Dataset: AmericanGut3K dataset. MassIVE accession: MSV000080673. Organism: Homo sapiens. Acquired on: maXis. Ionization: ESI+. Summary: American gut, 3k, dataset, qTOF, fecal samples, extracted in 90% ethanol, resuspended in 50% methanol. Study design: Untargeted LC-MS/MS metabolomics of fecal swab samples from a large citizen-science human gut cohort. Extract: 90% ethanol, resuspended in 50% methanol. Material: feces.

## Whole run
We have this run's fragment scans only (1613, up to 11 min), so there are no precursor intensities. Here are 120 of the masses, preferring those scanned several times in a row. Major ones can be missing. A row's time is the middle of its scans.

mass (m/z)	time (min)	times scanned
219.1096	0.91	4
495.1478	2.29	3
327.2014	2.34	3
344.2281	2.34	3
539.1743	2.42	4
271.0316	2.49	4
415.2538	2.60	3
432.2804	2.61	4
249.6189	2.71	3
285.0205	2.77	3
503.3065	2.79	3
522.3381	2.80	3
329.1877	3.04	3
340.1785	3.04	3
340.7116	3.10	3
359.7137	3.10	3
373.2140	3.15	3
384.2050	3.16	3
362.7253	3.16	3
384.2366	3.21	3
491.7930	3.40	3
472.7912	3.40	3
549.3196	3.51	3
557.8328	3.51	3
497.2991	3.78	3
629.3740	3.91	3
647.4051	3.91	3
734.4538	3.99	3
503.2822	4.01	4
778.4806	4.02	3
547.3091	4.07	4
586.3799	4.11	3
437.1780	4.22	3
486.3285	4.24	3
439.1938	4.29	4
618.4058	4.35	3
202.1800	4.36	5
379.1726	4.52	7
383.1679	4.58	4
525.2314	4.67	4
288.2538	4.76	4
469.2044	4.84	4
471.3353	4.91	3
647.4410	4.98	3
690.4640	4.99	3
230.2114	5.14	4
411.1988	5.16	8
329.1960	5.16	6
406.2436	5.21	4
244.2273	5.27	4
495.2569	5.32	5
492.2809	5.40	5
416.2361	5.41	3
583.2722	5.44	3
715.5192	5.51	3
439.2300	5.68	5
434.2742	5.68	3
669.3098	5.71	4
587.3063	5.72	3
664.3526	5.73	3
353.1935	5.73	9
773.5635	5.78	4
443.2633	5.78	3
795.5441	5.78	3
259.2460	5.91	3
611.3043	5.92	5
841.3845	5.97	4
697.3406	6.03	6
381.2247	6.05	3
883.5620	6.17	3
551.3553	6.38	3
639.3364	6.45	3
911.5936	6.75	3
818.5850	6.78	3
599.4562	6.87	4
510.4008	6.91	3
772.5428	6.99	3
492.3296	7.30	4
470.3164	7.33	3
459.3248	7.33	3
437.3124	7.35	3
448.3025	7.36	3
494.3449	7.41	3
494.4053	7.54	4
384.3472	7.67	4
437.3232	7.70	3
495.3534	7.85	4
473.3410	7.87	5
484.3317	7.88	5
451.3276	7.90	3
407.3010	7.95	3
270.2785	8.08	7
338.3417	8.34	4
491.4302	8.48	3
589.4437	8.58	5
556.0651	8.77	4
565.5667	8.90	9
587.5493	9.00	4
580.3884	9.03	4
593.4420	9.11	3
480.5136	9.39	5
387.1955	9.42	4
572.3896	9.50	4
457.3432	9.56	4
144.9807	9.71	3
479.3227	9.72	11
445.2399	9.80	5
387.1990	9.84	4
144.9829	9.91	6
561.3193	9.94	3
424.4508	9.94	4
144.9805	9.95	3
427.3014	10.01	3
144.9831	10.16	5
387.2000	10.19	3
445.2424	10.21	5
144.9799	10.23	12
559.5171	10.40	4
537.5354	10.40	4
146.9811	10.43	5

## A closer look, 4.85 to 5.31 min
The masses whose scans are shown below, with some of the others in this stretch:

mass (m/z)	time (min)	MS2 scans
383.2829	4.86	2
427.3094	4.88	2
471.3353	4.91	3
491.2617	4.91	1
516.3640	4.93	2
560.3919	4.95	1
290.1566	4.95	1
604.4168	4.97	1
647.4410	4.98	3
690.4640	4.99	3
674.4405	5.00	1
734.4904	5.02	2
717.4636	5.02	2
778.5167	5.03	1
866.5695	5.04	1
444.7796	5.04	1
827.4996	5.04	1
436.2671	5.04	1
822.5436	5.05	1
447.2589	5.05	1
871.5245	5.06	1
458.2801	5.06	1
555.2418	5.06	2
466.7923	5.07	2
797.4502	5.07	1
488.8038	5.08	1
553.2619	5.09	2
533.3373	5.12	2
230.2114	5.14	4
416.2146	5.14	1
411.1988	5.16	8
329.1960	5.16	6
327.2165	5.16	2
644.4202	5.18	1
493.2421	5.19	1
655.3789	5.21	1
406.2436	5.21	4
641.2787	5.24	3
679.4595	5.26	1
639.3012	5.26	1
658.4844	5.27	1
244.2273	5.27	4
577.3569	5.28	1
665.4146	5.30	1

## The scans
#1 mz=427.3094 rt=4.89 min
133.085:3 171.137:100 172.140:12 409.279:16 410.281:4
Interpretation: Candidate ion formulas, none certain: C22H43N4O2S+ 0.24.

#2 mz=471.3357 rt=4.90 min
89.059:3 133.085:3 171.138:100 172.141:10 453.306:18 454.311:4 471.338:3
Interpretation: Candidate ion formulas, none certain: C24H47N4O3S+ 0.12.

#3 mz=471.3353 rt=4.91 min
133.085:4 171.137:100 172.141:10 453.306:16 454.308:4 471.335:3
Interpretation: Candidate ion formulas, none certain: C27H43N4O3+ 0.10.

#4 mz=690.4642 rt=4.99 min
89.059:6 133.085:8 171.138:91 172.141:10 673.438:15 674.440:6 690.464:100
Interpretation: Mass differences fit NH3 to 673.438. Fragments: 673.438 C32H65O14+, 171.138 C10H19O2+, 133.085 C6H13O3+, 89.059 C4H9O2+. Likely CCCCCCCC(=O)OCCOCCOCCOCCOCCOCCOCCOCCOCCOCCOCCOCCO (C32H64O14, [M+NH4]+). Class: Fatty Acyls.
Candidates for C32H64O14 [M+NH4]+, with the chance of each: CCCCCCCC(=O)OCCOCCOCCOCCOCCOCCOCCOCCOCCOCCOCCOCCO, p=78%; other, p=22%

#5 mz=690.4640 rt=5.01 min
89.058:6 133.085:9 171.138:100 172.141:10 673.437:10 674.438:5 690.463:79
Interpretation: Mass differences fit NH3 to 673.437. Likely CCCCCCCC(=O)OCCOCCOCCOCCOCCOCCOCCOCCOCCOCCOCCOCCO (C32H64O14, [M+NH4]+). Class: Fatty Acyls.
Candidates for C32H64O14 [M+NH4]+, with the chance of each: CCCCCCCC(=O)OCCOCCOCCOCCOCCOCCOCCOCCOCCOCCOCCOCCO, p=78%; other, p=22%

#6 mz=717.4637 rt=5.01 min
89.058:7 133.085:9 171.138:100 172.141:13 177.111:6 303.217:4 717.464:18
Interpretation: Likely CCCCCCCC(=O)OCCOCCOCCOCCOCCOCCOCCOCCOCCOCCOCCOCCOCCO (C34H68O15, [M+H]+). Class: Fatty Acyls.
Candidates for C34H68O15 [M+H]+, with the chance of each: CCCCCCCC(=O)OCCOCCOCCOCCOCCOCCOCCOCCOCCOCCOCCOCCOCCO, p=75%; other, p=25%

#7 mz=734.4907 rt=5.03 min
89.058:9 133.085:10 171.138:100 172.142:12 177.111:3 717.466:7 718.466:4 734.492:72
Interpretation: Appears at about the same time as scan 6, and the two masses fit one molecule, C34H68O15, as [M+H]+ there and [M+NH4]+ here. Assigned product ions: 717.466 C34H69O15+, 171.138 C10H19O2+, 133.085 C6H13O3+. Likely CCCCCCCC(=O)OCCOCCOCCOCCOCCOCCOCCOCCOCCOCCOCCOCCOCCO (C34H68O15, [M+NH4]+). Class: Fatty Acyls.
Candidates for C34H68O15 [M+NH4]+, with the chance of each: CCCCCCCC(=O)OCCOCCOCCOCCOCCOCCOCCOCCOCCOCCOCCOCCOCCO, p=74%; CCCCC(CC)C(=O)OCCOCCOCCOCCOCCOCCOCCOCCOCCOCCOCCOCCOCCO, p=4%; other, p=22%

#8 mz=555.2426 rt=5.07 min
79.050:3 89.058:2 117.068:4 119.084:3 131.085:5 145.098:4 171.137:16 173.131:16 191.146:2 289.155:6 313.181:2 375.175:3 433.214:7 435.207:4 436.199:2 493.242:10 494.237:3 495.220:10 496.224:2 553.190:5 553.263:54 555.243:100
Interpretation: Mass differences fit C2H4O2 to 495.220. Ion formula probably C25H40NaO12+. This ion alone may not settle the call.

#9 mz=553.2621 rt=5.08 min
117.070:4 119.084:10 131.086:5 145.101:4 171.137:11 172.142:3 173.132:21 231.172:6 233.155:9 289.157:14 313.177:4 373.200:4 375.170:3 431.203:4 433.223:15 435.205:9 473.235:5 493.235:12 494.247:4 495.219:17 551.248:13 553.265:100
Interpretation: Mass differences fit C6H12O6 to 373.200. Ion formula probably C26H42NaO11+.

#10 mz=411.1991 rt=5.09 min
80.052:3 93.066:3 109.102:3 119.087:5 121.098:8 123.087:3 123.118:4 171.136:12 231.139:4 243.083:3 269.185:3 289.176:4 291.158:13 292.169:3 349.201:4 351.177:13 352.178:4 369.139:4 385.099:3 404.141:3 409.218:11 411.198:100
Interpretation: Mass differences fit C2H4O2 to 351.177. Ion formula probably C19H32NaO8+. A better scan would help confirm this.

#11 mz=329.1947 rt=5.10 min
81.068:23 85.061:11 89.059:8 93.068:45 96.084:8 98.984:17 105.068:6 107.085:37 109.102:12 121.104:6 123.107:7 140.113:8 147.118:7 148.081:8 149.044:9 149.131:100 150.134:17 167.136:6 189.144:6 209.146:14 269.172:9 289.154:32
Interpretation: Mass differences fit C6H12O6 to 149.131. Peaks explained: 149.131 C11H17+, 109.102 C8H13+, 107.085 C8H11+. Ion formula probably C17H29O6+.

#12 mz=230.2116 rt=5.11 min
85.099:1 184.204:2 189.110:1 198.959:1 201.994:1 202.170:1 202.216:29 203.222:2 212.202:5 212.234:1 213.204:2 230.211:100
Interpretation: Mass differences fit CO to 202.216. Likely formula C13H27NO2 ([M+H]+, ion C13H28NO2+). A better scan would help confirm this.

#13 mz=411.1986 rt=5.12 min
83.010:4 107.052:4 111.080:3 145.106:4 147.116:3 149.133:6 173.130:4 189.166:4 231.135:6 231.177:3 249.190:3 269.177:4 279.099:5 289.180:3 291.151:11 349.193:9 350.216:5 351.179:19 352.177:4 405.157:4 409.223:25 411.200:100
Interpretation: Mass differences fit C6H12O6 to 231.135. Assigned product ions: 231.135 C13H20NaO2+, 149.133 C11H17+. Ion formula probably C19H32NaO8+.

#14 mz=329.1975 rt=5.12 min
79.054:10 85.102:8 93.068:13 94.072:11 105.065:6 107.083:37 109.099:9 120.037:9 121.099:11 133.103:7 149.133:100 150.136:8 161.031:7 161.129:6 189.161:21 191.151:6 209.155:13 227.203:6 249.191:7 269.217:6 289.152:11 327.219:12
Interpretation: Mass differences fit C6H12O6 to 149.133. Composition C17H29O6+; not identified further. A better scan would help confirm this.

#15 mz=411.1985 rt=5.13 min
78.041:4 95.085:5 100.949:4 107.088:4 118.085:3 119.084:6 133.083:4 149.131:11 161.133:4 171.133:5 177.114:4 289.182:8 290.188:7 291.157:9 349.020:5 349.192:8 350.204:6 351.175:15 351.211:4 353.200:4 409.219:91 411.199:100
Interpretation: Composition C19H32NaO8+; not identified further. A better scan would help confirm this.

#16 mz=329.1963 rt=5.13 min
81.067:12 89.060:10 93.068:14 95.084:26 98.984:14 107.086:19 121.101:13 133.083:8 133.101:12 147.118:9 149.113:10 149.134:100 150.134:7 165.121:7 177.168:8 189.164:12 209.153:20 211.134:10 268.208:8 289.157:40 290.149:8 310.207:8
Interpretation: Mass differences fit C6H12O6 to 149.134. Ion formula probably C17H29O6+. A better scan would help confirm this.

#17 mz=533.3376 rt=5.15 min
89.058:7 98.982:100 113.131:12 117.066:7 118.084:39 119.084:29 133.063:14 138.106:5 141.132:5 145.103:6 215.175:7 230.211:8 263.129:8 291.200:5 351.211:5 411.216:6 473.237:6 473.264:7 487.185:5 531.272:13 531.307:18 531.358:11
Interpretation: Ion formula probably C24H55O8P2+. A better scan would help confirm this. Some main peaks are unassigned, so the spectrum may be mixed.

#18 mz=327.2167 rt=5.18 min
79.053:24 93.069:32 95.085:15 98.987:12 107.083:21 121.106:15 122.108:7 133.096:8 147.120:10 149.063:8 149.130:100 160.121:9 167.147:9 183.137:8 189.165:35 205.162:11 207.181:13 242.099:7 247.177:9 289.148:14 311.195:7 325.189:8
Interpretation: Fragment formulas: 189.165 C14H21+, 93.069 C7H9+. Ion formula probably C18H31O5+. Some main peaks are unassigned, so the spectrum may be mixed.

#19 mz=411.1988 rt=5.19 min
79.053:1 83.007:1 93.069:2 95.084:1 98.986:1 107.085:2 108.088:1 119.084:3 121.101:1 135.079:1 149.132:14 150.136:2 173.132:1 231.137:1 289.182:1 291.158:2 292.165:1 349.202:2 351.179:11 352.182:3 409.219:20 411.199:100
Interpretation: Mass differences fit C2H4O2 to 351.179. Assigned ions: 149.132 C11H17+, 135.079 C7H12NaO+, 121.101 C9H13+, 107.085 C8H11+, 93.069 C7H9+, 79.053 C6H7+. Likely formula C19H32O8 ([M+Na]+, ion C19H32NaO8+). Class: Carboxylic acids and derivatives.

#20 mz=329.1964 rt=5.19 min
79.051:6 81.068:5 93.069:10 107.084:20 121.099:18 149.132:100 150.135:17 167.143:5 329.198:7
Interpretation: Mass differences fit C6H12O6 to 149.132. Likely formula C17H28O6 ([M+H]+, ion C17H29O6+). A better scan would help confirm this.

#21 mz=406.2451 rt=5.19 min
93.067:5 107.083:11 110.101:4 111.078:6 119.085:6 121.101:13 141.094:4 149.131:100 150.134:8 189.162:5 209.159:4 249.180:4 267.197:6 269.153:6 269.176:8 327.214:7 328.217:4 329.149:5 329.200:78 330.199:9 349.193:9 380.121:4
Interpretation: Appears at about the same time as scan 19, and together they fit one molecule, C19H32O8, as [M+Na]+ there and [M+NH4]+ here. So this ion is probably C19H36NO8+.

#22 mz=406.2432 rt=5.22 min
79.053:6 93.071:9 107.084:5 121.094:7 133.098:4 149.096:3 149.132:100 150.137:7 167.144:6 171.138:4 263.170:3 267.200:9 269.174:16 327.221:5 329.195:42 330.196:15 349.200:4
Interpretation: Elutes with scan 19, and together they fit one molecule, C19H32O8, as [M+Na]+ there and [M+NH4]+ here. That would make the ion C19H36NO8+.

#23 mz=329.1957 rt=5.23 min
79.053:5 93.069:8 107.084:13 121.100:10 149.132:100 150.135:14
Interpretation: Mass differences fit C6H12O6 to 149.132. Likely formula C17H28O6 ([M+H]+, ion C17H29O6+). A better scan would help confirm this.

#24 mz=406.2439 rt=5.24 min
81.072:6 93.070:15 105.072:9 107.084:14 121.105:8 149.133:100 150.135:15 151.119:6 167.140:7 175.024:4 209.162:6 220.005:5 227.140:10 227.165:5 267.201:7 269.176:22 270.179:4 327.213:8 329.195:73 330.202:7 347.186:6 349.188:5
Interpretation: Comes out with scan 19, and together they fit one molecule, C19H32O8, as [M+Na]+ there and [M+NH4]+ here. That would make the ion C19H36NO8+.

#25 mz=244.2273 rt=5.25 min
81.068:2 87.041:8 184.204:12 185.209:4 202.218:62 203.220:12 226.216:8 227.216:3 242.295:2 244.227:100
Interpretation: Mass differences fit H2O to 226.216, C2H2O to 202.218. Composition C14H30NO2+; not identified further. A better scan would help confirm this.

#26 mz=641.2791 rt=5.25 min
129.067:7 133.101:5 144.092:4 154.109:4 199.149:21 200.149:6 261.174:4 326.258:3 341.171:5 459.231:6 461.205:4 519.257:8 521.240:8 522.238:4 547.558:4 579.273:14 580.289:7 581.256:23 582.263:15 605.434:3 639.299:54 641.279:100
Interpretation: Mass differences fit C2H4O2 to 581.256. Small ions: 133.101 C10H13+.

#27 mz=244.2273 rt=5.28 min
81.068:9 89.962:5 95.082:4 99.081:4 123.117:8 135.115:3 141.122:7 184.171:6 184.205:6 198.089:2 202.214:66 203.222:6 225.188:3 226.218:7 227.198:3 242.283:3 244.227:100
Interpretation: Composition C14H30NO2+; not identified further. A better scan would help confirm this.

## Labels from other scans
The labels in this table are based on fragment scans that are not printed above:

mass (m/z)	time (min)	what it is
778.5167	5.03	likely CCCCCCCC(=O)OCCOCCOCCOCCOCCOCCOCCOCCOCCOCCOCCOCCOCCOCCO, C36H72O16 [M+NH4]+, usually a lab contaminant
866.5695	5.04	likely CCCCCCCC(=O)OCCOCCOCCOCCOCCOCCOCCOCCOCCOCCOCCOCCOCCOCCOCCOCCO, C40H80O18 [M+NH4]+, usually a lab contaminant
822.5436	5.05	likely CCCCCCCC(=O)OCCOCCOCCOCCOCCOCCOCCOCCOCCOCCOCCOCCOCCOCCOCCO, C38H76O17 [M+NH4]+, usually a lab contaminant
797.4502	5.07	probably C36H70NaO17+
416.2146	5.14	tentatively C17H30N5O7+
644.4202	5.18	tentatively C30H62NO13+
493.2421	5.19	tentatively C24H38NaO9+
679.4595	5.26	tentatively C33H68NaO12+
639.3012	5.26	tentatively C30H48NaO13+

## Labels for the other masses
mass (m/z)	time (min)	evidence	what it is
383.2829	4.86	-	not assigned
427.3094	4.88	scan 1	not assigned
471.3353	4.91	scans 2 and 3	not assigned
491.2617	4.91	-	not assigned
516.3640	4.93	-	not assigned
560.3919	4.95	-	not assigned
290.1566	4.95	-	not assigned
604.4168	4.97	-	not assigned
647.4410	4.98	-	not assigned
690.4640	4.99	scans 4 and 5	likely CCCCCCCC(=O)OCCOCCOCCOCCOCCOCCOCCOCCOCCOCCOCCOCCO, C32H64O14 [M+NH4]+, usually a lab contaminant
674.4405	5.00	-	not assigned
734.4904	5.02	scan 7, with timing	probably [M+NH4]+ of the molecule that gives 717.4636 (C34H68O15), usually a lab contaminant
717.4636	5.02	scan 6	likely CCCCCCCC(=O)OCCOCCOCCOCCOCCOCCOCCOCCOCCOCCOCCOCCOCCO, C34H68O15 [M+H]+, usually a lab contaminant
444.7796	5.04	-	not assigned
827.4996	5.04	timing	probably [M+Na]+ of the molecule that gives 822.5436 (C38H76O17), usually a lab contaminant
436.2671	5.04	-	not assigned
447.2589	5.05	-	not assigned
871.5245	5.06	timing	probably [M+Na]+ of the molecule that gives 866.5695 (C40H80O18), usually a lab contaminant
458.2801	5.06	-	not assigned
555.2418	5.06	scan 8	tentatively C25H40NaO12+
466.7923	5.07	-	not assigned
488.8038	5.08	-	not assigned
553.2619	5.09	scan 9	tentatively C26H42NaO11+
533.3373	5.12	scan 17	tentatively C24H55O8P2+ (the spectrum may be mixed)
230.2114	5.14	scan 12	probably C13H27NO2 [M+H]+
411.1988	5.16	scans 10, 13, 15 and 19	probably C19H32O8 [M+Na]+
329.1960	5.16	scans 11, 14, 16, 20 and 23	probably C17H28O6 [M+H]+
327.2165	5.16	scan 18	tentatively C18H31O5+ (the spectrum may be mixed)
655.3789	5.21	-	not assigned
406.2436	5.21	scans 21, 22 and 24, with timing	probably [M+NH4]+ of the molecule that gives 411.1988 (C19H32O8)
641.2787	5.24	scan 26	not assigned
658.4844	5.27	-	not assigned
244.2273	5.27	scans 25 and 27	probably C14H30NO2+
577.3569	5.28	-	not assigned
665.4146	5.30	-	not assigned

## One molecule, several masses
- At 5.02 min, 2 masses probably come from one molecule, likely CCCCCCCC(=O)OCCOCCOCCOCCOCCOCCOCCOCCOCCOCCOCCOCCOCCO (C34H68O15), usually a lab contaminant: 717.4636 [M+H]+ and 734.4904 [M+NH4]+.
- At 5.04 min, 2 masses probably come from one molecule, likely CCCCCCCC(=O)OCCOCCOCCOCCOCCOCCOCCOCCOCCOCCOCCOCCOCCOCCOCCOCCO (C40H80O18), usually a lab contaminant: 866.5695 [M+NH4]+ and 871.5245 [M+Na]+.
- At 5.05 min, 2 masses probably come from one molecule, likely CCCCCCCC(=O)OCCOCCOCCOCCOCCOCCOCCOCCOCCOCCOCCOCCOCCOCCOCCO (C38H76O17), usually a lab contaminant: 822.5436 [M+NH4]+ and 827.4996 [M+Na]+.
- At 5.16 min, 2 masses probably come from one molecule, C19H32O8: 411.1988 [M+Na]+ and 406.2436 [M+NH4]+.